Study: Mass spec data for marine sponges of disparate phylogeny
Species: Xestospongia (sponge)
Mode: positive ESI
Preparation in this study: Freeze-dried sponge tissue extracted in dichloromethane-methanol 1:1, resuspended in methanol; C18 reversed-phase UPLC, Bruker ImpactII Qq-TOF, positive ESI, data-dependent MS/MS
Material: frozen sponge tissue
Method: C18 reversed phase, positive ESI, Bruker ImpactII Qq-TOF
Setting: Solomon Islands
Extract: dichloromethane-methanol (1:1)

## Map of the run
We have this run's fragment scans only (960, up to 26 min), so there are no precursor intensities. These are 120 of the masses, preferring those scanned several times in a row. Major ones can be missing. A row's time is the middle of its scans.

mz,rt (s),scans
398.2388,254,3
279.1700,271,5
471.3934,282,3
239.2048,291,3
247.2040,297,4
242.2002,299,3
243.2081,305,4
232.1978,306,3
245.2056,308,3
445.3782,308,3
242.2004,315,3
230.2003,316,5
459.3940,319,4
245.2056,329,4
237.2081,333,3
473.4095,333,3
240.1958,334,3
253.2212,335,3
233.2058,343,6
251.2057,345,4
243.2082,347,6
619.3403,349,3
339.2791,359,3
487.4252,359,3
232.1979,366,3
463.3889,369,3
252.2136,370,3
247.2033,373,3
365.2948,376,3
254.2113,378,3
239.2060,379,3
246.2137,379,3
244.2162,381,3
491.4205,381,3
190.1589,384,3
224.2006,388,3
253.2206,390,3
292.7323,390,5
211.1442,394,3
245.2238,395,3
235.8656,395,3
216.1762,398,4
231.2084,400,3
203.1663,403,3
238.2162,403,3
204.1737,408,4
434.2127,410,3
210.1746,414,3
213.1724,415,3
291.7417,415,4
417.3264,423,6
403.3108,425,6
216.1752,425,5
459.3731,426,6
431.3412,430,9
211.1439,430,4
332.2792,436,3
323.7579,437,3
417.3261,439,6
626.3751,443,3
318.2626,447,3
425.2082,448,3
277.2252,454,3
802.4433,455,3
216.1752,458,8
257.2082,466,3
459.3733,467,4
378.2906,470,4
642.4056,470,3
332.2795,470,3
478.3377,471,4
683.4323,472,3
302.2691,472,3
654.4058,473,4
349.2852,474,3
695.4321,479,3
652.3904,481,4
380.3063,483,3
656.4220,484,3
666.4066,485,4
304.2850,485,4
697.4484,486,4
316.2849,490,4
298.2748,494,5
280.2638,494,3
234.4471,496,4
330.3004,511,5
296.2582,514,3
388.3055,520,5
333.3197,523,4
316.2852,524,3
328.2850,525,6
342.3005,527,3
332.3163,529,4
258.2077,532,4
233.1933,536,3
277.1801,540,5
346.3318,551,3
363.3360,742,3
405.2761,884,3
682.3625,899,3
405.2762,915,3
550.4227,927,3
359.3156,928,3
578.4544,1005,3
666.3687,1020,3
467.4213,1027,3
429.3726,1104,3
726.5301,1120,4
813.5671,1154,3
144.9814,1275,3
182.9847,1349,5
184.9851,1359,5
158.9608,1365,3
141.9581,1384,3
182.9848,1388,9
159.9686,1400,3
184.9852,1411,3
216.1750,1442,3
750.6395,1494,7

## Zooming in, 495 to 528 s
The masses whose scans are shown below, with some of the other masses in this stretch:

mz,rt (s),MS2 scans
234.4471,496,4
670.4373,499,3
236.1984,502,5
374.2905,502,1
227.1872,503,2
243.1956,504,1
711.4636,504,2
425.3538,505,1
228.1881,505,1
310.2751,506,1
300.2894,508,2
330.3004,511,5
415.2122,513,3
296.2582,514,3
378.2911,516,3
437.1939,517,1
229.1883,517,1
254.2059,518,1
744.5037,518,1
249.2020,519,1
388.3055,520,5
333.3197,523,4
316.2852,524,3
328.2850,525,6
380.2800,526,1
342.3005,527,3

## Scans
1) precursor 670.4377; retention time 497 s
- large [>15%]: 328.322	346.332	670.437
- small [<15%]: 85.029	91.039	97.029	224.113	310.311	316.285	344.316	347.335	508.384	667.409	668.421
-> Likely formula C32H63NO13 ([M+H]+, ion C32H64NO13+).
Peak formulas, by exact mass: 85.029 C4H5O2+ | 91.039 C3H7O3+ | 97.029 C5H5O2+ | 224.113 C8H18NO6+ | 310.311 C20H40NO+ | 316.285 C18H38NO3+ | 328.322 C20H42NO2+ | 344.316 C20H42NO3+ | 346.332 C20H44NO3+ | 508.384 C26H54NO8+ loss of C6H10O5 | 670.437 C32H64NO13+ precursor

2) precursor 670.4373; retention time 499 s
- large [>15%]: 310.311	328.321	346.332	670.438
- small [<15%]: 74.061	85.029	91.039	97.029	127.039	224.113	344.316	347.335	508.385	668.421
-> Likely formula C32H63NO13 ([M+H]+, ion C32H64NO13+).
Peak formulas, by exact mass: 74.061 C3H8NO+ | 85.029 C4H5O2+ | 91.039 C3H7O3+ | 97.029 C5H5O2+ | 127.039 C6H7O3+ | 224.113 C8H18NO6+ | 310.311 C20H40NO+ | 328.321 C20H42NO2+ | 344.316 C20H42NO3+ | 346.332 C20H44NO3+ | 508.385 C26H54NO8+ loss of C6H10O5 | 670.438 C32H64NO13+ precursor

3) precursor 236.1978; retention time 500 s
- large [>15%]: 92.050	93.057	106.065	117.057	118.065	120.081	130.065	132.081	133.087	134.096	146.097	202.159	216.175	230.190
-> No confident formula. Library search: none.

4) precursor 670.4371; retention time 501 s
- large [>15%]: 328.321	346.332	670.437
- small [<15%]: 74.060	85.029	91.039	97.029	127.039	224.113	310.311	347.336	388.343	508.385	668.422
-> Likely formula C32H63NO13 ([M+H]+, ion C32H64NO13+).
Peak formulas, by exact mass: 74.060 C3H8NO+ | 85.029 C4H5O2+ | 91.039 C3H7O3+ | 97.029 C5H5O2+ | 127.039 C6H7O3+ | 224.113 C8H18NO6+ | 310.311 C20H40NO+ | 328.321 C20H42NO2+ | 346.332 C20H44NO3+ | 388.343 C22H46NO4+ | 508.385 C26H54NO8+ loss of C6H10O5 | 670.437 C32H64NO13+ precursor

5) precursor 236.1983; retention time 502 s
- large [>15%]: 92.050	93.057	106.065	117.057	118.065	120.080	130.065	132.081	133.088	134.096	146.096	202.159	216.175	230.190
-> No confident formula. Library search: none.

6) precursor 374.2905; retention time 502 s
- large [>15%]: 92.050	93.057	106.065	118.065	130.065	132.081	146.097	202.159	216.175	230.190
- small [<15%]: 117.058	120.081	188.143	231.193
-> Fragments with one fitting formula: 118.065 C8H8N+, 106.065 C7H8N+, 92.050 C6H6N+. Ranked ion formulas (unconfirmed): C20H40NO5+ 0.19. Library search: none.

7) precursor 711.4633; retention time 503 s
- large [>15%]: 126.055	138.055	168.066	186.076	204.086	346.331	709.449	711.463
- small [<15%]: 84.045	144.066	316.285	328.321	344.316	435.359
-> Composition C34H67N2O13+; not identified further. Another ion of the same compound would help confirm this.
Peak formulas, by exact mass: 84.045 C4H6NO+ | 126.055 C6H8NO2+ | 138.055 C7H8NO2+ | 168.066 C8H10NO3+ | 186.076 C8H12NO4+ | 204.086 C8H14NO5+ | 316.285 C18H38NO3+ | 328.321 C20H42NO2+ | 344.316 C20H42NO3+ | 346.331 C20H44NO3+ | 711.463 C34H67N2O13+ precursor

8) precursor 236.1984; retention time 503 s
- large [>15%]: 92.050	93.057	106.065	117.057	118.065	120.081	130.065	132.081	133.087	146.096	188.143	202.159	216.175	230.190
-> No confident formula. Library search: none.

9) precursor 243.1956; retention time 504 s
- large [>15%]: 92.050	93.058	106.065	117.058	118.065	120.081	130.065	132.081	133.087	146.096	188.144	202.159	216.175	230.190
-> No confident formula. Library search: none.

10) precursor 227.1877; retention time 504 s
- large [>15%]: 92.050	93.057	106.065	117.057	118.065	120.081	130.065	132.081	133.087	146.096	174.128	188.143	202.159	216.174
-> No confident formula. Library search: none.

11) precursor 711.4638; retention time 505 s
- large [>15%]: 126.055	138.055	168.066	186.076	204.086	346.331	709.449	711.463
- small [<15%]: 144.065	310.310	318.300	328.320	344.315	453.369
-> No confident formula. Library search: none.

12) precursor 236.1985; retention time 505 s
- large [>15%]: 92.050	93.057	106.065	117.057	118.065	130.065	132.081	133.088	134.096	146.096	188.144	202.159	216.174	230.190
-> No confident formula. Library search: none.

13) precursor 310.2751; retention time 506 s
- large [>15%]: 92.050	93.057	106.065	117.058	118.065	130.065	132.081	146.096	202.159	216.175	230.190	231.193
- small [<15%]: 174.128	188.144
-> Fragments with one fitting formula: 106.065 C7H8N+, 92.050 C6H6N+. Ranked ion formulas (unconfirmed): C19H36NO2+ 0.38. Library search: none.

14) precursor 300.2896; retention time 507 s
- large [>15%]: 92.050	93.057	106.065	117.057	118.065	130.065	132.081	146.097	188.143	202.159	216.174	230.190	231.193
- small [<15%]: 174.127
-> Best ion formula, uncertain: C18H38NO2+.

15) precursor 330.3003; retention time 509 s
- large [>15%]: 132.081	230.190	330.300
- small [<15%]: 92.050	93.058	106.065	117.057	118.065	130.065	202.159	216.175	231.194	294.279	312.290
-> Best ion formula, uncertain: C19H40NO3+.

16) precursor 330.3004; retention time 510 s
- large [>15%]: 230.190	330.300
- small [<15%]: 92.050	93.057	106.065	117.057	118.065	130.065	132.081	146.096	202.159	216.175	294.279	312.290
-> Best ion formula, uncertain: C19H40NO3+.

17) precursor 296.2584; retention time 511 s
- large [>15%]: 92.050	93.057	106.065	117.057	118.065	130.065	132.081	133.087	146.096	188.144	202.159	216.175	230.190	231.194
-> Best ion formula, uncertain: C18H34NO2+.
Peak formulas, by exact mass: 92.050 C6H6N+ | 106.065 C7H8N+ | 118.065 C8H8N+

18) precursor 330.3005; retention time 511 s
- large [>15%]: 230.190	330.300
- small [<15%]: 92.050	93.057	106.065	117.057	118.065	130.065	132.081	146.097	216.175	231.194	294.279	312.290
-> Mass differences fit H2O to 312.290, 2 H2O to 294.279. Fragments with one fitting formula: 118.065 C8H8N+, 106.065 C7H8N+, 92.050 C6H6N+. No confident formula. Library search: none.

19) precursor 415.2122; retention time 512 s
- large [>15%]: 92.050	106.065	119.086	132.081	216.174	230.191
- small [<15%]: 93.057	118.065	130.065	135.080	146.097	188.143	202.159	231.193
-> Best ion formula, uncertain: C24H31O6+. This scan alone may not settle the call. Much of the strong signal is not assigned to this ion.

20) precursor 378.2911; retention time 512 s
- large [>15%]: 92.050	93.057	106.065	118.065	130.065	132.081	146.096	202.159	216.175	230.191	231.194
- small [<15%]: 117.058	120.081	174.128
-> Ranked ion formulas (unconfirmed): C25H36N3+ 0.54; C22H40N3S+ 0.12. The first would be C25H35N3 as [M+H]+. Under C25H36N3+: assigned product ions: 118.065 C8H8N+, 106.065 C7H8N+, 92.050 C6H6N+. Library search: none.

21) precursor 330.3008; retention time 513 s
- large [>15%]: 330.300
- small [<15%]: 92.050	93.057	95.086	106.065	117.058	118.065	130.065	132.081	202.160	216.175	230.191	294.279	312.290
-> Best ion formula, uncertain: C19H40NO3+.
Peak formulas, by exact mass: 92.050 C6H6N+ | 95.086 C7H11+ | 106.065 C7H8N+ | 294.279 C19H36NO+ loss of 2 H2O | 312.290 C19H38NO2+ loss of H2O | 330.300 C19H40NO3+ precursor

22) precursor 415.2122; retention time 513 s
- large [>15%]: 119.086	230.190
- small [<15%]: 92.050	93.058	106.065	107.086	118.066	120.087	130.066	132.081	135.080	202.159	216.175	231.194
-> Best ion formula, uncertain: C24H31O6+.
Peak formulas, by exact mass: 107.086 C8H11+ | 119.086 C9H11+ | 135.080 C9H11O+

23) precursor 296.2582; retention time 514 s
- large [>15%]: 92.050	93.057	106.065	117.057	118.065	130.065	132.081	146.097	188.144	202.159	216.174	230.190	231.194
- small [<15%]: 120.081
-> Best ion formula, uncertain: C18H34NO2+.
Peak formulas, by exact mass: 92.050 C6H6N+ | 106.065 C7H8N+ | 118.065 C8H8N+

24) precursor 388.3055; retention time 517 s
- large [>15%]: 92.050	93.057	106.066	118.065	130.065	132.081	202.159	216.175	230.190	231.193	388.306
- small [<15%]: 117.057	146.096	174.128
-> Fragments with one fitting formula: 118.065 C8H8N+, 106.066 C7H8N+, 92.050 C6H6N+. No confident formula. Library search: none.

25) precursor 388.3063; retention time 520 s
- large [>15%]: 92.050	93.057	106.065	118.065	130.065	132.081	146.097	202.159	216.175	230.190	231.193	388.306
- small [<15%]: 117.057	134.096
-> Fragments with one fitting formula: 118.065 C8H8N+, 106.065 C7H8N+, 92.050 C6H6N+. Ranked ion formulas (unconfirmed): C21H42NO5+ 0.23. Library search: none.

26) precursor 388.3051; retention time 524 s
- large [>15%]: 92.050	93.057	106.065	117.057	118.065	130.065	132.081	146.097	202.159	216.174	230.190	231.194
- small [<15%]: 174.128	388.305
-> Fragments with one fitting formula: 118.065 C8H8N+, 106.065 C7H8N+, 92.050 C6H6N+. Ranked ion formulas (unconfirmed): C21H42NO5+ 0.26. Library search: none.

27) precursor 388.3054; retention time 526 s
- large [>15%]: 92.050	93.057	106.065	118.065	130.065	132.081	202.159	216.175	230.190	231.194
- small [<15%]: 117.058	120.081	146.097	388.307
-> Fragments with one fitting formula: 118.065 C8H8N+, 106.065 C7H8N+, 92.050 C6H6N+. No confident formula. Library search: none.

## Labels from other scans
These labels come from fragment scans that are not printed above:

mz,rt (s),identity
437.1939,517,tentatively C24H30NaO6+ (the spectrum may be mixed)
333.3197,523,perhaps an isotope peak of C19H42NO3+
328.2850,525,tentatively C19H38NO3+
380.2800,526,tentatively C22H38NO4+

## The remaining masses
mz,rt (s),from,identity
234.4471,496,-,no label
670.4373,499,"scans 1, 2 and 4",probably C32H63NO13 [M+H]+
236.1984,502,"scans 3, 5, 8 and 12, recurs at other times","no label (perhaps background, or a peak's tail)"
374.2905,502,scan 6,no label
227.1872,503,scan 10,no label
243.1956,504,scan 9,no label
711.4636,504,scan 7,probably C34H67N2O13+
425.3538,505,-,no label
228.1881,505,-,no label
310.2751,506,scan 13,no label
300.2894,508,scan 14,tentatively C18H38NO2+
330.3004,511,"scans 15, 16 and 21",tentatively C19H40NO3+
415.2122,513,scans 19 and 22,tentatively C24H31O6+ (the spectrum may be mixed)
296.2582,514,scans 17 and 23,tentatively C18H34NO2+
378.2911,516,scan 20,no label
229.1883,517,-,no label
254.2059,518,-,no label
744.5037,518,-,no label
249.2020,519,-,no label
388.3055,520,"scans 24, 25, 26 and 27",no label
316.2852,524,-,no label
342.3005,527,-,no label